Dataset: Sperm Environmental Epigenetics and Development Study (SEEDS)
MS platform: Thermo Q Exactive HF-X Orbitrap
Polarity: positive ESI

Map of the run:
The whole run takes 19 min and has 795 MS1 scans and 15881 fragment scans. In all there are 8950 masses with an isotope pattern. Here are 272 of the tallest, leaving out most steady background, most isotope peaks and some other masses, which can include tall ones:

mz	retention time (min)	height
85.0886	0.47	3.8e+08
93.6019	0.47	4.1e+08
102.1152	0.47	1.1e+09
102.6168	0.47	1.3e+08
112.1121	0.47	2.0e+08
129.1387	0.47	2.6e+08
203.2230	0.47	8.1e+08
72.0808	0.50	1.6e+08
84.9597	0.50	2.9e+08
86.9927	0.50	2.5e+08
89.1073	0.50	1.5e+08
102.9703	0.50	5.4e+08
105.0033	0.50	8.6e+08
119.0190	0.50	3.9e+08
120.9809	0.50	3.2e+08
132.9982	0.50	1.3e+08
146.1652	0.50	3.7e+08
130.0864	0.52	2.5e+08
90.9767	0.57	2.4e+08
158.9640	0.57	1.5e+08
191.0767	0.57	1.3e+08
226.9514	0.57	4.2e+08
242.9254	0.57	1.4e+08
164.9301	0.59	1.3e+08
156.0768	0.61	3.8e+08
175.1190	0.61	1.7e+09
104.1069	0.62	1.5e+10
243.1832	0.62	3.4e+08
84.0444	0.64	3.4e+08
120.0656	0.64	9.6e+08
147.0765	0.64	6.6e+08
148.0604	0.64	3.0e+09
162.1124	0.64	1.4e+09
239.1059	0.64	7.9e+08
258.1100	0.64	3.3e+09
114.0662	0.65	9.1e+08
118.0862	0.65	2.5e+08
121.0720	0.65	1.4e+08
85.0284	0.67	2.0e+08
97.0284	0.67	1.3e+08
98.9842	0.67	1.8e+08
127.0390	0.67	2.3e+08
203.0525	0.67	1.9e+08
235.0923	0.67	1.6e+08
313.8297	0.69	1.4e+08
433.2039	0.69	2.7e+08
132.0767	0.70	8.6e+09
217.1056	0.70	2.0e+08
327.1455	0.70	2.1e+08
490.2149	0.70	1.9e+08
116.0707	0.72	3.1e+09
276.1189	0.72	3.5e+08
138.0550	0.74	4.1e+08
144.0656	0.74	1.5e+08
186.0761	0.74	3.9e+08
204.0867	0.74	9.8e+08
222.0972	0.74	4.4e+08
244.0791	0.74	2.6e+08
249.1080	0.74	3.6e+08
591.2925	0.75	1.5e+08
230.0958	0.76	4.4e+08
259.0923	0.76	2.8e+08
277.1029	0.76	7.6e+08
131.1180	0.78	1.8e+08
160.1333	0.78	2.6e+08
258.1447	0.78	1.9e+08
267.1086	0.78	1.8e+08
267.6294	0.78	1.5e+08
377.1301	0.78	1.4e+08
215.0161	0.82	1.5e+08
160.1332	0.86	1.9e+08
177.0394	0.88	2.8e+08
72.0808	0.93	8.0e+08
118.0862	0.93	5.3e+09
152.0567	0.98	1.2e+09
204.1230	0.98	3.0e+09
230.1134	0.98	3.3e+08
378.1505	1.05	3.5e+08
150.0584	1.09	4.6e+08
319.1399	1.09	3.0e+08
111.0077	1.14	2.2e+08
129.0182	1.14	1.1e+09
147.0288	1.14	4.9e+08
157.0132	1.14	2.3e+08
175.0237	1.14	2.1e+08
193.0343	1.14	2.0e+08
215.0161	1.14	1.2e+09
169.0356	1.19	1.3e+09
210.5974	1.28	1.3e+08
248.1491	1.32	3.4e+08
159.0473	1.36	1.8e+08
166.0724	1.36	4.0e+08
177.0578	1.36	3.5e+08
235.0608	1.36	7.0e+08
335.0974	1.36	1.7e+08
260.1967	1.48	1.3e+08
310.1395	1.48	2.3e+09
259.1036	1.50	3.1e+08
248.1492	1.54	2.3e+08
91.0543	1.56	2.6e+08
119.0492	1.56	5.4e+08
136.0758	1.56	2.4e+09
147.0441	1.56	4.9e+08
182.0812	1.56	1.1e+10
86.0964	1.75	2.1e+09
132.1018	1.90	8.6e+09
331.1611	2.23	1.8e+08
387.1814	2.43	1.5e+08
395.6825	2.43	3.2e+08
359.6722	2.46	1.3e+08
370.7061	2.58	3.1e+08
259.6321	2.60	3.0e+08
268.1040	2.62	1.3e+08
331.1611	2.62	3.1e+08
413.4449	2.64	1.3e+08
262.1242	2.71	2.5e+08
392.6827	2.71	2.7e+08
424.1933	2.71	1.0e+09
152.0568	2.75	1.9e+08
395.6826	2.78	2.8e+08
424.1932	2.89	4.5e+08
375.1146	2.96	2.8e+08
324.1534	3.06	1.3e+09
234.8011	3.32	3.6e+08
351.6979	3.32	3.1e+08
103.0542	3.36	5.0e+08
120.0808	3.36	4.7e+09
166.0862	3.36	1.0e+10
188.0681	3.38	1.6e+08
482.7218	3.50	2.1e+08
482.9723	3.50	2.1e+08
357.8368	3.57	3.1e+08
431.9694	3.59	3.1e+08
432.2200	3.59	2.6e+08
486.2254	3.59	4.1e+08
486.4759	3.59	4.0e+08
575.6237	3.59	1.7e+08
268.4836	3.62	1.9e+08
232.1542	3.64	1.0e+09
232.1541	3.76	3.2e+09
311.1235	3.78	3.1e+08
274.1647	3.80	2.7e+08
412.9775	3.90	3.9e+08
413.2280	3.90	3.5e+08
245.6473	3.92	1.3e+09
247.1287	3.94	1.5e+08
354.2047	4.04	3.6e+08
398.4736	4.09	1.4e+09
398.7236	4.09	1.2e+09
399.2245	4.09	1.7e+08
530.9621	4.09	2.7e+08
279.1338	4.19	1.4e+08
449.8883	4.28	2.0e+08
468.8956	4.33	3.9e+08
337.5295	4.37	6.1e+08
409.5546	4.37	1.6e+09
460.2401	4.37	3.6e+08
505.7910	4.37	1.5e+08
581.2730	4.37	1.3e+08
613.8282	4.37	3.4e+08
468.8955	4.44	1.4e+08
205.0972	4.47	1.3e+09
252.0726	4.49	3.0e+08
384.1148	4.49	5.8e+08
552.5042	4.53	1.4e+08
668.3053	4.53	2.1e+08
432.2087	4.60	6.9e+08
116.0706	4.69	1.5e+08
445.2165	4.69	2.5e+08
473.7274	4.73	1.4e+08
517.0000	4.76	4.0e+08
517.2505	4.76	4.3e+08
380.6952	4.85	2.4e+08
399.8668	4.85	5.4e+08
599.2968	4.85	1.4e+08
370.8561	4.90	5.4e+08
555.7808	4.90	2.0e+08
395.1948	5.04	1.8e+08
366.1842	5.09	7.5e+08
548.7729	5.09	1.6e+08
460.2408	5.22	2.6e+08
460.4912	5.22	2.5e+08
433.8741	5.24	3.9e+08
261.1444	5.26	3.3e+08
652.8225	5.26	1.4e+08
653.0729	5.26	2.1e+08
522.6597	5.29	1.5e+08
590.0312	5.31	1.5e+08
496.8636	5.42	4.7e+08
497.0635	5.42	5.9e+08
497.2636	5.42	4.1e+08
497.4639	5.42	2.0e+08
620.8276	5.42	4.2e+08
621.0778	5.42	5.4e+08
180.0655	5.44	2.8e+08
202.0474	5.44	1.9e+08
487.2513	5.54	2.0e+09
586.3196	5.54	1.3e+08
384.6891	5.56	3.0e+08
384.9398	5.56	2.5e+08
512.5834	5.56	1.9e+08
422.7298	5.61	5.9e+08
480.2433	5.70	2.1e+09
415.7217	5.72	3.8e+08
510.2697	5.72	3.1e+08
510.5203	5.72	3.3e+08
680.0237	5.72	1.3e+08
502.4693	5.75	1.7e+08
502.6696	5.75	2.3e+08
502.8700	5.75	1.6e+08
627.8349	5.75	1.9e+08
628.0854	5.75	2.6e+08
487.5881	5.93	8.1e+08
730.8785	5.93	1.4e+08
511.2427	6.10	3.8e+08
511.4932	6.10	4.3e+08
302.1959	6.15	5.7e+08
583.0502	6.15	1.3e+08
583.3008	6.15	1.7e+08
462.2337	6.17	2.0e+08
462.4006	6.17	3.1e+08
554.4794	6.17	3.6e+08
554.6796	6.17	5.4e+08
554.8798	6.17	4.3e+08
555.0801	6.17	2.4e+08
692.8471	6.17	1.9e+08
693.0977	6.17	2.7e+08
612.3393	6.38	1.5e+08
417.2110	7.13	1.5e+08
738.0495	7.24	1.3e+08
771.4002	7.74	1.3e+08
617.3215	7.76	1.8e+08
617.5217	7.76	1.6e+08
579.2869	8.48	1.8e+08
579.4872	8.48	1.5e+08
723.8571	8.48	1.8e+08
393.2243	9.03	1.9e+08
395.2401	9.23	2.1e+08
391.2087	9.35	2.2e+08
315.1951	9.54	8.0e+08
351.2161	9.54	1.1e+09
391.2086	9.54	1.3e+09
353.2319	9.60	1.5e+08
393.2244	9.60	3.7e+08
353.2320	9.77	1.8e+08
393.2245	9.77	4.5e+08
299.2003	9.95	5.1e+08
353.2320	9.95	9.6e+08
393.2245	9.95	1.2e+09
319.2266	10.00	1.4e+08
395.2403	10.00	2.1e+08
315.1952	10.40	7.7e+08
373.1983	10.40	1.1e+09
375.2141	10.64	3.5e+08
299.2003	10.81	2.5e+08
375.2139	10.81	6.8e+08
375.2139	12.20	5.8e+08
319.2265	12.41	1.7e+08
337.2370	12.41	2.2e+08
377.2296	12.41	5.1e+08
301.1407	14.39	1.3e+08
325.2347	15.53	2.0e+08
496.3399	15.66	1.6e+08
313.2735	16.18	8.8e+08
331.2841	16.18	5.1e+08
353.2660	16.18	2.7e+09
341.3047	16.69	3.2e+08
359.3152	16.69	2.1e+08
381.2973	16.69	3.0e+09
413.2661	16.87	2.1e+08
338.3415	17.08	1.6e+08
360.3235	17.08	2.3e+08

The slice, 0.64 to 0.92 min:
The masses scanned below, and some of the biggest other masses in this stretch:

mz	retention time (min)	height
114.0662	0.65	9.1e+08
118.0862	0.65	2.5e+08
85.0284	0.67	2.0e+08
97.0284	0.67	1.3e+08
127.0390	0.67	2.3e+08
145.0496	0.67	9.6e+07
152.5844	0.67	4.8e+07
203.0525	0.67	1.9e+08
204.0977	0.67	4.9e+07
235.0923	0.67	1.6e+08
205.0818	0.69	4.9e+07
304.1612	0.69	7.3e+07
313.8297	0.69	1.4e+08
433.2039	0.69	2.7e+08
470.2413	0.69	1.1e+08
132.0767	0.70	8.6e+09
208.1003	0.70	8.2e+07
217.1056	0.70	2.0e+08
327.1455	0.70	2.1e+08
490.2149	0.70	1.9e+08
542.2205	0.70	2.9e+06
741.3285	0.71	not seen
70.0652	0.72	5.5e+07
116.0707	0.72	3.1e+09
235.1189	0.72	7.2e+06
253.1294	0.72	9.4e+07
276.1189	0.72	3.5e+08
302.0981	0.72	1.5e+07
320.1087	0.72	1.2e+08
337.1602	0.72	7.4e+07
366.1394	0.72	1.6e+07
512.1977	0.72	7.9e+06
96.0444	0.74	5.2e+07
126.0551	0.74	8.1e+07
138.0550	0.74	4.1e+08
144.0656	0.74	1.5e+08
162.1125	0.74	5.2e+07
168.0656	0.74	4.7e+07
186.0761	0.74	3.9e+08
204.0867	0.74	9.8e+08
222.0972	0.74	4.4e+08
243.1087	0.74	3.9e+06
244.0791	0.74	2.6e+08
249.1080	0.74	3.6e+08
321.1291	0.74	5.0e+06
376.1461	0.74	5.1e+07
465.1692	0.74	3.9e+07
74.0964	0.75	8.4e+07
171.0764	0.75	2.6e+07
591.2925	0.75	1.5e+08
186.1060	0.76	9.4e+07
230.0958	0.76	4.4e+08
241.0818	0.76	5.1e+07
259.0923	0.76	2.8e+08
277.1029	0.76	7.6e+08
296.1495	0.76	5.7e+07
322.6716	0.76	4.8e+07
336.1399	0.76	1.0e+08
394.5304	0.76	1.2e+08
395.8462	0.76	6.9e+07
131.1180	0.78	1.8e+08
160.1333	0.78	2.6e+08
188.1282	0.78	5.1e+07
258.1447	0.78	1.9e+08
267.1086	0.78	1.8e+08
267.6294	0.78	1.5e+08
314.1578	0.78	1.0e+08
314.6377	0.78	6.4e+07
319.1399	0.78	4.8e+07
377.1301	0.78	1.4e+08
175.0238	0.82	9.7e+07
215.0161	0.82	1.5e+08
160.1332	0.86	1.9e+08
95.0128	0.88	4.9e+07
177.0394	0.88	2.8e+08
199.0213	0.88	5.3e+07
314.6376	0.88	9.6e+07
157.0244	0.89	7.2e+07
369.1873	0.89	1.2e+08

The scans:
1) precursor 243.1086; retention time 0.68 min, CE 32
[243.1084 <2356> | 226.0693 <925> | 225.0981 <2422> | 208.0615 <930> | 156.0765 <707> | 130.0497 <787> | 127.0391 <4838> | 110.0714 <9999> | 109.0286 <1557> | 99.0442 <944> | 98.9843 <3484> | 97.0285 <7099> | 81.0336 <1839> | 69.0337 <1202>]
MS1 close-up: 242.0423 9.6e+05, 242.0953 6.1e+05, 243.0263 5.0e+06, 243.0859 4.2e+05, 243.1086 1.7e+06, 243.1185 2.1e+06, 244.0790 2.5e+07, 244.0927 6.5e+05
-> Composition C9H15N4O4+; not identified further.

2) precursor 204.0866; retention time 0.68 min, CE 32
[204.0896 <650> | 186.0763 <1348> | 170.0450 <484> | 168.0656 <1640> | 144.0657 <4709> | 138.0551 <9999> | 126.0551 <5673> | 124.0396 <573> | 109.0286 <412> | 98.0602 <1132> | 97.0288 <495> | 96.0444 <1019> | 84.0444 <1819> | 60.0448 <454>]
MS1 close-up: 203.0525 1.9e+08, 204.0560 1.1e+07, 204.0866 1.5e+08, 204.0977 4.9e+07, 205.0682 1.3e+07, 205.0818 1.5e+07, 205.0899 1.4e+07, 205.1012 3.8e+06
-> Composition C8H14NO5+; not identified further.

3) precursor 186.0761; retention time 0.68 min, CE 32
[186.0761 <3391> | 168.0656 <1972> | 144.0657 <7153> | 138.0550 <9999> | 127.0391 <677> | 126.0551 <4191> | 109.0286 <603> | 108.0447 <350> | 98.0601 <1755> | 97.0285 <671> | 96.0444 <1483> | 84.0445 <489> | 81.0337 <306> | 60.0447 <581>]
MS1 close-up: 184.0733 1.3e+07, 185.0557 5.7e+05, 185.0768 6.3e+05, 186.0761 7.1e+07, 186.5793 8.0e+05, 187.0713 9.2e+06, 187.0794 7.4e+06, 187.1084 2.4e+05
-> Comes out with scan 2, and the two masses fit one molecule, C8H13NO5, as [M+H]+ there and [M+H-H2O]+ here. So this ion is probably C8H12NO4+.

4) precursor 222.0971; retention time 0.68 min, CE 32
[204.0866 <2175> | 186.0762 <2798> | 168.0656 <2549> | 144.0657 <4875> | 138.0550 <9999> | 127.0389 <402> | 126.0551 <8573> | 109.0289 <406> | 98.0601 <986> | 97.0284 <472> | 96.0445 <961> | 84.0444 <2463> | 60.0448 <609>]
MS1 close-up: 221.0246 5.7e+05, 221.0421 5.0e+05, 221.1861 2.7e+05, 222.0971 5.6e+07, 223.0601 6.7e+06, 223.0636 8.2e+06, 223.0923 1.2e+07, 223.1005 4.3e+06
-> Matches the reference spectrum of N-acetylglucosamine. Formula C8H15NO6, ion [M+H]+, structure CC(O)=NC1C(O)OC(CO)C(O)C1O. The isomer N-Acetyl-D-Mannosamine (CC(O)=NC(C=O)C(O)C(O)C(O)CO) fits about as well.

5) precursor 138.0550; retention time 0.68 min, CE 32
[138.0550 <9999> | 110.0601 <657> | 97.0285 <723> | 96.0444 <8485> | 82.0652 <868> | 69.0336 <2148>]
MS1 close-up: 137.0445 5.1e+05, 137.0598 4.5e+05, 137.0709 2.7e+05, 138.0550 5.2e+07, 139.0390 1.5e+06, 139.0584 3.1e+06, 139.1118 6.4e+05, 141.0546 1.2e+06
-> Appears at about the same time as scan 4, which has this ion among its fragments, so it may be a piece broken off in the ion source. Without that clue: Composition C7H8NO2+; not identified further.

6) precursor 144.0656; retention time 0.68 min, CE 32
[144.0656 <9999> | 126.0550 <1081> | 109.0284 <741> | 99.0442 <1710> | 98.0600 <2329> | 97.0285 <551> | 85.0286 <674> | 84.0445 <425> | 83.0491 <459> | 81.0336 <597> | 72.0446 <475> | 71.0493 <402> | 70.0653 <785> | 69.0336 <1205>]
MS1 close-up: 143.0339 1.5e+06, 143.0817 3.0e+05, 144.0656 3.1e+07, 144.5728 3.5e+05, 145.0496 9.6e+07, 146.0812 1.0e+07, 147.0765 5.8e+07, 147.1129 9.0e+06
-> Comes out with scan 4, which has this ion among its fragments, so it may be a piece broken off in the ion source. Without that clue: Composition C6H10NO3+; not identified further. Possibly formed in the source.

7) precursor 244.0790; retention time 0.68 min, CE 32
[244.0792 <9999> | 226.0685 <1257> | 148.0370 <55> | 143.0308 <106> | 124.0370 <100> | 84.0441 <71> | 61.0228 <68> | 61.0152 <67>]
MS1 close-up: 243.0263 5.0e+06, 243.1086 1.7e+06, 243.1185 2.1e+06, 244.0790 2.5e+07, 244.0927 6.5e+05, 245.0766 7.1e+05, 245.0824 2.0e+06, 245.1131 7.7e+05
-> Elutes with scan 4, and the two masses fit one molecule, C8H15NO6, as [M+H]+ there and [M+Na]+ here. The ion is then C8H15NNaO6+.

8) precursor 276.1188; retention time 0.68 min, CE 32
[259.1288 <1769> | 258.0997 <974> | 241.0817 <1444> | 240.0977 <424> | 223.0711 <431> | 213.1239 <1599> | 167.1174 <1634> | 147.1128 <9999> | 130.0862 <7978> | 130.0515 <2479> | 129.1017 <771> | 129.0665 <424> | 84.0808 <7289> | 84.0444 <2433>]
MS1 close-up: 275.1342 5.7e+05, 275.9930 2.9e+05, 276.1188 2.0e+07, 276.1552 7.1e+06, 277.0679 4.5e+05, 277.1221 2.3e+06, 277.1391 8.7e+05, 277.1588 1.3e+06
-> Ion C10H18N3O6+, likely [M+H]+ of C10H17N3O6; structure open. Likely class: Carboxylic acids and derivatives.

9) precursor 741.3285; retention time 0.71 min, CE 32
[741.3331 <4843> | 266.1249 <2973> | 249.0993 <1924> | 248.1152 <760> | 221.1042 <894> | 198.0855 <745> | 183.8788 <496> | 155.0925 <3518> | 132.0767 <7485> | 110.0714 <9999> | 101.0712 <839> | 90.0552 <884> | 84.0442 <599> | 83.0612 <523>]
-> Fragments with one fitting formula: 155.0925 C6H11N4O+, 110.0714 C5H8N3+, 101.0712 C4H9N2O+, 90.0552 C3H8NO2+, 84.0442 C4H6NO+.

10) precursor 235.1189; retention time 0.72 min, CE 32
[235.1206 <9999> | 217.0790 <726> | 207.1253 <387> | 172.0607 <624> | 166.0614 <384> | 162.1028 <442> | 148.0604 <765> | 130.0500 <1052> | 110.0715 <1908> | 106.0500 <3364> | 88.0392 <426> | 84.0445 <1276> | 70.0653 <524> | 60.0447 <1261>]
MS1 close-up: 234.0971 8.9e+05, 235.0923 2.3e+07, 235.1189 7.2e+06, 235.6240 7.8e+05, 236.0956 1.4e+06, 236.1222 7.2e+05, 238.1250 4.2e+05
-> Composition C11H15N4O2+; not identified further. The spectrum may be mixed.

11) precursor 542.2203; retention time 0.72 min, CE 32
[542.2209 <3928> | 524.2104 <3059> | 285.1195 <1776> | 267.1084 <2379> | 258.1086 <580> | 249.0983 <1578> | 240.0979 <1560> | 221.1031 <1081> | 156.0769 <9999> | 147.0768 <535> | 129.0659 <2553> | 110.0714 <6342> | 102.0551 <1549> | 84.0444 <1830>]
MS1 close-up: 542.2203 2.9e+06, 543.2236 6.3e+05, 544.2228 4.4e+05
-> Precursor loses H2O to 524.2104. Best ion formula, uncertain: C21H32N7O10+.
Chance of each structure for C21H31N7O10 [M+H]+: NC(=O)CCC(N)C(=O)NC(CCC(=O)O)C(=O)NC(CCC(=O)O)C(=O)NC(Cc1cnc[nH]1)C(=O)O (in silico): 0.05; NC(=O)CCC(NC(=O)C(N)CCC(=O)O)C(=O)NC(CCC(=O)O)C(=O)NC(Cc1cnc[nH]1)C(=O)O (in silico): 0.05; something else: 0.90

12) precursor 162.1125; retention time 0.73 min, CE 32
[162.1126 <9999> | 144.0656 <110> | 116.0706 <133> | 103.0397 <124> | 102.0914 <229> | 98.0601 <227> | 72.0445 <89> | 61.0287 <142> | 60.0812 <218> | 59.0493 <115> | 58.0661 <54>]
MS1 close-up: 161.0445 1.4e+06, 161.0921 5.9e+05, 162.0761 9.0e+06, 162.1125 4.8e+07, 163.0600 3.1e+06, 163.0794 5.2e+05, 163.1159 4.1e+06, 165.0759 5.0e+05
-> Composition C7H16NO3+; not identified further.

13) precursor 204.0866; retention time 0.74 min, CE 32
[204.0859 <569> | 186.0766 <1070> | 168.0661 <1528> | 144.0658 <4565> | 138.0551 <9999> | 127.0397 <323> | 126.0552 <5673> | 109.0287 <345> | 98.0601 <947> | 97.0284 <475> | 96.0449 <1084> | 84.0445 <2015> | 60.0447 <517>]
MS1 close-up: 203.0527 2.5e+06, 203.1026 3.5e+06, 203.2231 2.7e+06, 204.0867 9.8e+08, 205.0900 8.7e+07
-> Appears at about the same time as scan 4, and together they fit one molecule, C8H15NO6, as [M+H]+ there and [M+H-H2O]+ here. So this ion is probably C8H14NO5+.

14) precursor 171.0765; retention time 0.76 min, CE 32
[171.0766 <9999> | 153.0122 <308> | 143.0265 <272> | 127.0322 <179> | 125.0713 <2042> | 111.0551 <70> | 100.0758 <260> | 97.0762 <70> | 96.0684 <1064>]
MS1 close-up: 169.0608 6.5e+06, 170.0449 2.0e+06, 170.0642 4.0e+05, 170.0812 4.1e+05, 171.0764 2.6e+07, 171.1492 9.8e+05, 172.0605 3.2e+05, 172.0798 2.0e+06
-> Composition C7H11N2O3+; not identified further. Possibly formed in the source.

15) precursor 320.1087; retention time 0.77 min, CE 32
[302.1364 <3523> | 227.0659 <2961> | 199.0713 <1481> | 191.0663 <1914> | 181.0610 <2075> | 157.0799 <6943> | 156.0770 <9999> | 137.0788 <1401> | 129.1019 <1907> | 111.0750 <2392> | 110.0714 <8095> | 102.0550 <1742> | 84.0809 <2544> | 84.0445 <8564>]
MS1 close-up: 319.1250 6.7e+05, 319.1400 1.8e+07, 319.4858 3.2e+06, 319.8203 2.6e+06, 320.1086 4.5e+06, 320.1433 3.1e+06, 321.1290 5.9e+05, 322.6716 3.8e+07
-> [M+H]+ of C11H17N3O8; a weak lead is Glutamyl-aspartyl-glycine, NC(CCC(=O)O)C(=O)NC(CC(=O)O)C(=O)NCC(=O)O or something close to it. The spectrum may be mixed.
Chance of each structure for C11H17N3O8 [M+H]+: Glutamyl-aspartyl-glycine, NC(CCC(=O)O)C(=O)NC(CC(=O)O)C(=O)NCC(=O)O: 0.38; something else: 0.62

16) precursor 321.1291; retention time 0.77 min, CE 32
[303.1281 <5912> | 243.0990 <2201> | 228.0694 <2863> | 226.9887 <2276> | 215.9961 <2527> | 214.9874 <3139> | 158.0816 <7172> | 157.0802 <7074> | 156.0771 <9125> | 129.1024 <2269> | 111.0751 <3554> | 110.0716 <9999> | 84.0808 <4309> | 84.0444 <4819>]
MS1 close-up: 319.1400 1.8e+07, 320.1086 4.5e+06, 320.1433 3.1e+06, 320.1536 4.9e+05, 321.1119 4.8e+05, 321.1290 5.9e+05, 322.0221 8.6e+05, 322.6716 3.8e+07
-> Fragments with one fitting formula: 158.0816 C7H12NO3+, 156.0771 C6H10N3O2+, 110.0716 C5H8N3+, 84.0808 C5H10N+, 84.0444 C4H6NO+.

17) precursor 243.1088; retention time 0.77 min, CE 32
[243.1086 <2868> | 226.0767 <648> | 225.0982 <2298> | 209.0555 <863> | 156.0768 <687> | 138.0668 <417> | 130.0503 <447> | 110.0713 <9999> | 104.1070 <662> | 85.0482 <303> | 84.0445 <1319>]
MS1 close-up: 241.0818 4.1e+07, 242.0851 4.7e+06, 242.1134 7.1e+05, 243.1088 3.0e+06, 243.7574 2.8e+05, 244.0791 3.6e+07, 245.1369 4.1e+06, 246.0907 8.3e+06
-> [M+H]+ of C9H14N4O4. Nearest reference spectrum Histidylserine, NC(Cc1c[nH]cn1)C(=O)NC(CO)C(=O)O; the fit is partial, so an isomer is as likely.

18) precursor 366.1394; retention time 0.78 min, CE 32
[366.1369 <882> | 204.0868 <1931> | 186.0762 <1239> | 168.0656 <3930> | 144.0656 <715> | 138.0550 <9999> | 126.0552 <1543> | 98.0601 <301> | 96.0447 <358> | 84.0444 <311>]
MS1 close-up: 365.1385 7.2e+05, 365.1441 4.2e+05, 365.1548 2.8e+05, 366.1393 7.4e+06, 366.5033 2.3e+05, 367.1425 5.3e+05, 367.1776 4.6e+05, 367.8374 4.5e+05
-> Composition C14H24NO10+; not identified further. Likely class: Organooxygen compounds.

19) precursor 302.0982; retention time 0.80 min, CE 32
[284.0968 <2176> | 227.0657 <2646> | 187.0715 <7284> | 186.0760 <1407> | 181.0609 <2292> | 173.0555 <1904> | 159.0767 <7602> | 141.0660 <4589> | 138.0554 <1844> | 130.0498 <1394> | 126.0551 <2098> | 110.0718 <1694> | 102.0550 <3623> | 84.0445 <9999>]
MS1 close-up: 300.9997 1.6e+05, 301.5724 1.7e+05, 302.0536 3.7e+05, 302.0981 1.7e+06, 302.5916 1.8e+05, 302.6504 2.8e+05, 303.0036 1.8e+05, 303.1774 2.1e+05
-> Appears at about the same time as scan 15, and the two masses fit one molecule, C11H17N3O8, as [M+H]+ there and [M+H-H2O]+ here. So this ion is probably C11H16N3O7+.

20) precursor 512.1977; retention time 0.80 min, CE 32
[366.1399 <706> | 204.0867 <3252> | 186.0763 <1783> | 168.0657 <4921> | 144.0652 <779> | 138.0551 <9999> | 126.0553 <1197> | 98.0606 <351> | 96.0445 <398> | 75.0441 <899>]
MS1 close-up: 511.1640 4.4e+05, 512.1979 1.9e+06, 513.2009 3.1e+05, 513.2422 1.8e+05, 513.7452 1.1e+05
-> [M+H-H2O]+ of C20H35NO15; a weak lead is globo-H, CC(=O)NC1C(O)OC(CO)C(O)C1OC1OC(CO)C(O)C(O)C1OC1OC(C)C(O)C(O)C1O or something close to it. Likely class: Organooxygen compounds.
Chance of each structure for C20H35NO15 [M+H-H2O]+: globo-H, CC(=O)NC1C(O)OC(CO)C(O)C1OC1OC(CO)C(O)C(O)C1OC1OC(C)C(O)C(O)C1O: 0.31; Glycan Le-X Trisaccharide, CC(=O)NC1C(O)OC(CO)C(OC2OC(CO)C(O)C(O)C2O)C1OC1OC(C)C(O)C(O)C1O: 0.08; Glycan Le-A Trisaccharide, CC(=O)NC1C(O)OC(CO)C(OC2OC(C)C(O)C(O)C2O)C1OC1OC(CO)C(O)C(O)C1O: 0.06; something else: 0.55

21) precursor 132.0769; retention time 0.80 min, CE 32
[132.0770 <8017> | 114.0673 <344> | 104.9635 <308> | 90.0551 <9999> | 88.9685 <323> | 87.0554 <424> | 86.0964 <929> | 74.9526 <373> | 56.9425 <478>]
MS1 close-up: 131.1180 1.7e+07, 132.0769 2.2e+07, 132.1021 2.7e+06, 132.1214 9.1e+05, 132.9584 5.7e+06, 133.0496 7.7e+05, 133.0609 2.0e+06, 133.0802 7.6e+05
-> Tentatively Creatine, CN(CC(=O)O)C(=N)N (C4H9N3O2, [M+H]+). Likely class: Carboxylic acids and derivatives. This scan alone may not settle the call.
Chance of each structure for C4H9N3O2 [M+H]+: Creatine, CN(CC(=O)O)C(=N)N: 0.65; something else: 0.35

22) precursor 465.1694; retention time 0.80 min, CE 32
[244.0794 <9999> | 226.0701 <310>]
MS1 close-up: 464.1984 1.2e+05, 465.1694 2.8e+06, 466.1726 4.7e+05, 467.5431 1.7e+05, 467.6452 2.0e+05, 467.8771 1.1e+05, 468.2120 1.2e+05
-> Comes out with scan 4, and together they fit one molecule, C8H15NO6, as [M+H]+ there and [2M+Na]+ here. Going by this scan only: Tentatively N-Acetyl-D-Mannosamine, CC(=O)NC(C=O)C(O)C(O)C(O)CO (C8H15NO6, [2M+Na]+). This ion alone may not settle the call.

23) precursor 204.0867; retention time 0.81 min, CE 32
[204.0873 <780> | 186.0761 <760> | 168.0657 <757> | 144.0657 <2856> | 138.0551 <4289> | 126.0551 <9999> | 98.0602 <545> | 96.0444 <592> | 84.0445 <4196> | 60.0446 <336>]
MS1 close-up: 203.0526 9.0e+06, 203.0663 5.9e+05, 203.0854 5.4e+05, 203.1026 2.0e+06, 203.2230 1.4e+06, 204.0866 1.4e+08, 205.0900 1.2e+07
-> Elutes with scan 4, and together they fit one molecule, C8H15NO6, as [M+H]+ there and [M+H-H2O]+ here. So this ion is probably C8H14NO5+.

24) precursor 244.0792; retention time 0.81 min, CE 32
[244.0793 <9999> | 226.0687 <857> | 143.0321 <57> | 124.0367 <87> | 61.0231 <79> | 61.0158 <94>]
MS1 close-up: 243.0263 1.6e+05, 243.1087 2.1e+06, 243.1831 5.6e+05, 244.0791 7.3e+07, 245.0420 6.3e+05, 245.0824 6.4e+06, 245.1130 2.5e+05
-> Elutes with scan 4, and the two masses fit one molecule, C8H15NO6, as [M+H]+ there and [M+Na]+ here. Without that clue: Precursor loses H2O to 226.0687. Tentatively N-Acetyl-D-Mannosamine, CC(=O)NC(C=O)C(O)C(O)C(O)CO (C8H15NO6, [M+Na]+). Likely class: Organooxygen compounds.
Chance of each structure for C8H15NO6 [M+Na]+: N-Acetyl-D-Mannosamine, CC(=O)NC(C=O)C(O)C(O)C(O)CO: 0.68; N-acetylglucosamine, CC(=O)NC1C(O)OC(CO)C(O)C1O: 0.07; something else: 0.25

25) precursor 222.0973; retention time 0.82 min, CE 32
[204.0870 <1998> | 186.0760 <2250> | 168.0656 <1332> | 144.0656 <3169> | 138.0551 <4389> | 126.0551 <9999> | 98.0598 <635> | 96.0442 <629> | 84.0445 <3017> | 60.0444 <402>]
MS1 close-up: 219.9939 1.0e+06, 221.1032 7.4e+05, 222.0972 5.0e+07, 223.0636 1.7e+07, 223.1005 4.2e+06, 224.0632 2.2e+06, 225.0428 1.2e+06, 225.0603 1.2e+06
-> Neutral formula C8H15NO6 ([M+H]+); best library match N-acetylglucosamine, SMILES CC(O)=NC1C(O)OC(CO)C(O)C1O. The spectrum does not separate it from N-Acetyl-D-Mannosamine (CC(O)=NC(C=O)C(O)C(O)C(O)CO). Belongs to Organic oxygen compounds > Organooxygen compounds.

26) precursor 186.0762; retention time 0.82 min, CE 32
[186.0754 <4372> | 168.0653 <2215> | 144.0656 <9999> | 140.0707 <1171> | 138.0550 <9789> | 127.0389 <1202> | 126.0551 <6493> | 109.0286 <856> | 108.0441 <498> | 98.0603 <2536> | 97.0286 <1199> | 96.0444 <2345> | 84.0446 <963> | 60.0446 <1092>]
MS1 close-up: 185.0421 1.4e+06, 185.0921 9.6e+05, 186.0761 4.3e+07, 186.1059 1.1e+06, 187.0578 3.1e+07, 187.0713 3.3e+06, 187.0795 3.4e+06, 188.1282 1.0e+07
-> Appears at about the same time as scan 4, and together they fit one molecule, C8H15NO6, as [M+H]+ there and [M+H-2H2O]+ here. That would make the ion C8H12NO4+.

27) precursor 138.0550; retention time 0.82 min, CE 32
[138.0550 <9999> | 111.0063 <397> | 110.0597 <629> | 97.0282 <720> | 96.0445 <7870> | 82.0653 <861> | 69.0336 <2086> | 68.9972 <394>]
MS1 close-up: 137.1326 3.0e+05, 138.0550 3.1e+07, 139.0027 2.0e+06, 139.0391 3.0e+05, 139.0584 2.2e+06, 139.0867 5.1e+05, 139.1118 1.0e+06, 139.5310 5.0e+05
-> Comes out with scan 4, whose fragments include this mass, so it may be a piece broken off in the ion source. Going by this scan only: Composition C7H8NO2+; not identified further. Possibly formed in the source.

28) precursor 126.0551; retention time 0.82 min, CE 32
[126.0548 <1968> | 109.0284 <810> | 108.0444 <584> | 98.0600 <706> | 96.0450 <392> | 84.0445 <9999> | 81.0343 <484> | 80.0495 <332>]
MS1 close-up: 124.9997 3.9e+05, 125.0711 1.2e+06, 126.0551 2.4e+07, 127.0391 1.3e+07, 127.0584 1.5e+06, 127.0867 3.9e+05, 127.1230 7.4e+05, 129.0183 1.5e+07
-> Comes out with scan 4, which has this ion among its fragments, so it may be a piece broken off in the ion source. Going by this scan only: Composition C6H8NO2+; not identified further. Possibly formed in the source.

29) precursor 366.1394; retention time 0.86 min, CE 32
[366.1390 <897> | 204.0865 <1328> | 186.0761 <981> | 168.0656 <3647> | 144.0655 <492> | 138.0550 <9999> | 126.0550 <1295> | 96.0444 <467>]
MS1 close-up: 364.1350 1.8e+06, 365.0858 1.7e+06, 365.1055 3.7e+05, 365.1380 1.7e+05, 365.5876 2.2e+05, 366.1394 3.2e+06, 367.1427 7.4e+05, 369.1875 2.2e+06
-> Composition C14H24NO10+; not identified further. Likely class: Organooxygen compounds.

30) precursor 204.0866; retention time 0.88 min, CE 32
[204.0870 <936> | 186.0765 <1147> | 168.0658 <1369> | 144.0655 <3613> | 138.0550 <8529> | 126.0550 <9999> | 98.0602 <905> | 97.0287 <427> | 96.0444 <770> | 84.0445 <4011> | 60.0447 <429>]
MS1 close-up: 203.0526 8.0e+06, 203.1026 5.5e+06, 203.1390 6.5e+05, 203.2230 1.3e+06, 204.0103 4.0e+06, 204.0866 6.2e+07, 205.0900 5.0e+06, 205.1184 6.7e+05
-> Appears at about the same time as scan 4, and the two masses fit one molecule, C8H15NO6, as [M+H]+ there and [M+H-H2O]+ here. So this ion is probably C8H14NO5+.

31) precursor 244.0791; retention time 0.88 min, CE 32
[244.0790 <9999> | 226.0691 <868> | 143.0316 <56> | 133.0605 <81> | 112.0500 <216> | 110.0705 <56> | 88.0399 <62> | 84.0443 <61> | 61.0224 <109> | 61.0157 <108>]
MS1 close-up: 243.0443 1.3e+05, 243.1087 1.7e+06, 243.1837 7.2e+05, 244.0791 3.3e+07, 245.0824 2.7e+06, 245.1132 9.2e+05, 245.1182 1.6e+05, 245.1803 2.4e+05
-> This mass peaks at the same time as that of scan 4, and together they fit one molecule, C8H15NO6, as [M+H]+ there and [M+Na]+ here. Precursor loses H2O to 226.0691. [M+Na]+ of C8H15NO6; a weak lead is N-acetylglucosamine, CC(=O)NC1C(O)OC(CO)C(O)C1O or something close to it. Likely class: Organooxygen compounds.
Chance of each structure for C8H15NO6 [M+Na]+: N-acetylglucosamine, CC(=O)NC1C(O)OC(CO)C(O)C1O: 0.37; N-Acetyl-D-Mannosamine, CC(=O)NC(C=O)C(O)C(O)C(O)CO: 0.11; something else: 0.52

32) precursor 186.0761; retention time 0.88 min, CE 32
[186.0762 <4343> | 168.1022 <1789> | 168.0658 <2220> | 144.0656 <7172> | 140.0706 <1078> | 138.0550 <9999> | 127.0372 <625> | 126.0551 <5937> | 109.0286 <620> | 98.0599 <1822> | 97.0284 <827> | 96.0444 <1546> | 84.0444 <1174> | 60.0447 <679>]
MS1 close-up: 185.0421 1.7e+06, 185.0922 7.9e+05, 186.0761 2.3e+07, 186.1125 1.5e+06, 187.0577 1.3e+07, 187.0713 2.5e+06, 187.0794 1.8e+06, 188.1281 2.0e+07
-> This mass peaks at the same time as that of scan 4, and together they fit one molecule, C8H15NO6, as [M+H]+ there and [M+H-2H2O]+ here. That would make the ion C8H12NO4+.

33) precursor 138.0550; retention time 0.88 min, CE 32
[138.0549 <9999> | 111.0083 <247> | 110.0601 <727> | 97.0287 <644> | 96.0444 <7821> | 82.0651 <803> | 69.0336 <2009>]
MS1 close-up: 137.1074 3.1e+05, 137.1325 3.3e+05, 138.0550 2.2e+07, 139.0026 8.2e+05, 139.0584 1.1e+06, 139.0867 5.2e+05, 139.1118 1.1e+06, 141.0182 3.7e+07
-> This mass peaks at the same time as that of scan 4, whose fragments include this mass, so it may be a piece formed before the scan. Going by this scan only: Composition C7H8NO2+; not identified further. Possibly formed in the source.

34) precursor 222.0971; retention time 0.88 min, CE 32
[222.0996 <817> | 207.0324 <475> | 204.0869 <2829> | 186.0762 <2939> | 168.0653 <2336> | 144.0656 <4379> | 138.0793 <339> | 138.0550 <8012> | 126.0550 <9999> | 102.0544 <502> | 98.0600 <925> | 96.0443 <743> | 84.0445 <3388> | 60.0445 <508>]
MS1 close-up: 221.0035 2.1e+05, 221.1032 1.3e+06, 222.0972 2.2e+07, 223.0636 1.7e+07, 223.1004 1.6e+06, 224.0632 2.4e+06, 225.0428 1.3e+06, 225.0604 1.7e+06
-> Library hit: N-acetylglucosamine; C8H15NO6; [M+H]+; CC(O)=NC1C(O)OC(CO)C(O)C1O. The isomer N-Acetyl-D-Mannosamine (CC(O)=NC(C=O)C(O)C(O)C(O)CO) fits about as well. Class: Organic oxygen compounds / Organooxygen compounds.

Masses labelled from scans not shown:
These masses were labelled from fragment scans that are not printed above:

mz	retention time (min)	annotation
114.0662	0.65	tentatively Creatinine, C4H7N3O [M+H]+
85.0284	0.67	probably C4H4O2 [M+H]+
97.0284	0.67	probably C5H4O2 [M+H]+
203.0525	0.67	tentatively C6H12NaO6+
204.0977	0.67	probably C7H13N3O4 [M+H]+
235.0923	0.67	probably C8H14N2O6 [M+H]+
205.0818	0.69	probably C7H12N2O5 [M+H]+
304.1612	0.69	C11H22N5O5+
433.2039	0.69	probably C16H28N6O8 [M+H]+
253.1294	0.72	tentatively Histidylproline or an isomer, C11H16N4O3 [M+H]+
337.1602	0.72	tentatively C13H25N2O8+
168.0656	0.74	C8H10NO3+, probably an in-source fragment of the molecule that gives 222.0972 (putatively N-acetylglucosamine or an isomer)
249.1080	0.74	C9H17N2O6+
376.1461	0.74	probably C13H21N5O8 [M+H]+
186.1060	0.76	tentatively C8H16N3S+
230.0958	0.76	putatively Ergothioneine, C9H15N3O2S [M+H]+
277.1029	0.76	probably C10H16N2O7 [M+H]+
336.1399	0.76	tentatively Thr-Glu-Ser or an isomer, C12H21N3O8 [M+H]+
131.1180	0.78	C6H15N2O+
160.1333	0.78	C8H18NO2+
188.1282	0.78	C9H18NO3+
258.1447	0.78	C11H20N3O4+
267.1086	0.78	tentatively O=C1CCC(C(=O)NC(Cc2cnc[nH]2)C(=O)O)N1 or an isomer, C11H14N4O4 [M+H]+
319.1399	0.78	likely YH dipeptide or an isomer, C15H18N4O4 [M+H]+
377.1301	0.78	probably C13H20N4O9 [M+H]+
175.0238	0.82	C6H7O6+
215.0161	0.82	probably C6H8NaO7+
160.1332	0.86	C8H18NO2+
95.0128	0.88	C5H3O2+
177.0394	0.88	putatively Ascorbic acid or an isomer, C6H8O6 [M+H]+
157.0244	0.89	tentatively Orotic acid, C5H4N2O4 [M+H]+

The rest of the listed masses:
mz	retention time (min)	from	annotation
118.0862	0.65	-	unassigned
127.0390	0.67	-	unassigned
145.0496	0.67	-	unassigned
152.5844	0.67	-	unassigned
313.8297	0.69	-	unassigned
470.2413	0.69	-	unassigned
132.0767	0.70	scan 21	tentatively Creatine, C4H9N3O2 [M+H]+
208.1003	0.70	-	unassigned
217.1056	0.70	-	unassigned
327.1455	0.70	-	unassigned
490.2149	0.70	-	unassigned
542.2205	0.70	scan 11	tentatively C21H32N7O10+
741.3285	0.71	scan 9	unassigned
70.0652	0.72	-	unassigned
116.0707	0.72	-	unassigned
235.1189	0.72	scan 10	probably C11H15N4O2+ (the spectrum may be mixed)
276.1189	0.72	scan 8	probably C10H17N3O6 [M+H]+
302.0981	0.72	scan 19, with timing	probably [M+H-H2O]+ of the molecule that gives 320.1087 (tentatively Glutamyl-aspartyl-glycine or an isomer)
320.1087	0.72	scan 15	tentatively Glutamyl-aspartyl-glycine or an isomer, C11H17N3O8 [M+H]+ (the spectrum may be mixed)
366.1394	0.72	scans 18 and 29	C14H24NO10+
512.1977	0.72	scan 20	tentatively globo-H or an isomer, C20H35NO15 [M+H-H2O]+
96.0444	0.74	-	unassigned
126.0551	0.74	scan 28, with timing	C6H8NO2+, probably an in-source fragment of the molecule that gives 222.0972 (putatively N-acetylglucosamine or an isomer)
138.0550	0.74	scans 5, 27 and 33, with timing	C7H8NO2+, probably an in-source fragment of the molecule that gives 222.0972 (putatively N-acetylglucosamine or an isomer)
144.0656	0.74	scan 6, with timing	C6H10NO3+, probably an in-source fragment of the molecule that gives 222.0972 (putatively N-acetylglucosamine or an isomer)
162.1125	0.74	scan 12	C7H16NO3+
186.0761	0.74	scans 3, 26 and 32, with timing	probably [M+H-2H2O]+ of the molecule that gives 222.0972 (putatively N-acetylglucosamine or an isomer)
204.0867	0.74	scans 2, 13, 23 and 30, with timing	probably [M+H-H2O]+ of the molecule that gives 222.0972 (putatively N-acetylglucosamine or an isomer)
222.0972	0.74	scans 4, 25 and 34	putatively N-acetylglucosamine or an isomer, C8H15NO6 [M+H]+
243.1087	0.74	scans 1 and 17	tentatively Histidylserine or an isomer, C9H14N4O4 [M+H]+
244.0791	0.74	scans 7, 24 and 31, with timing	tentatively N-Acetyl-D-Mannosamine, C8H15NO6 [M+Na]+, though it may just be [M+Na]+ of the molecule that gives 222.0972 (putatively N-acetylglucosamine or an isomer)
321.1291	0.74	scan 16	unassigned
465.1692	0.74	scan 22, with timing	tentatively N-Acetyl-D-Mannosamine, C8H15NO6 [2M+Na]+, though it may just be [2M+Na]+ of the molecule that gives 222.0972 (putatively N-acetylglucosamine or an isomer)
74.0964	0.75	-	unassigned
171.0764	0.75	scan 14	C7H11N2O3+
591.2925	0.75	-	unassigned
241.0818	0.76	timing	probably [M+H-2H2O]+ of the molecule that gives 277.1029 (C10H16N2O7)
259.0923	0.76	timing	probably [M+H-H2O]+ of the molecule that gives 277.1029 (C10H16N2O7)
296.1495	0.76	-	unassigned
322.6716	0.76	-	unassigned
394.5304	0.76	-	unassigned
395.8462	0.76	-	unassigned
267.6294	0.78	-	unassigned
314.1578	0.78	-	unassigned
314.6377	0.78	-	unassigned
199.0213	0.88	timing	probably [M+Na]+ of the molecule that gives 177.0394 (putatively Ascorbic acid or an isomer)
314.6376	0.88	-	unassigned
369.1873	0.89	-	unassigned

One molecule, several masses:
- At 0.72 min, 2 masses probably come from one molecule, tentatively Glutamyl-aspartyl-glycine or an isomer (C11H17N3O8): 320.1087 [M+H]+ and 302.0981 [M+H-H2O]+.
- At 0.74 min, 7 masses probably come from one molecule, putatively N-acetylglucosamine or an isomer (C8H15NO6): 222.0972 [M+H]+, 204.0867 [M+H-H2O]+, 186.0761 [M+H-2H2O]+, 126.0551 fragment, 138.0550 fragment, 144.0656 fragment and 168.0656 fragment.
- At 0.76 min, 3 masses probably come from one molecule, C10H16N2O7: 277.1029 [M+H]+, 259.0923 [M+H-H2O]+ and 241.0818 [M+H-2H2O]+.
- At 0.88 min, 2 masses probably come from one molecule, putatively Ascorbic acid or an isomer (C6H8O6): 177.0394 [M+H]+ and 199.0213 [M+Na]+.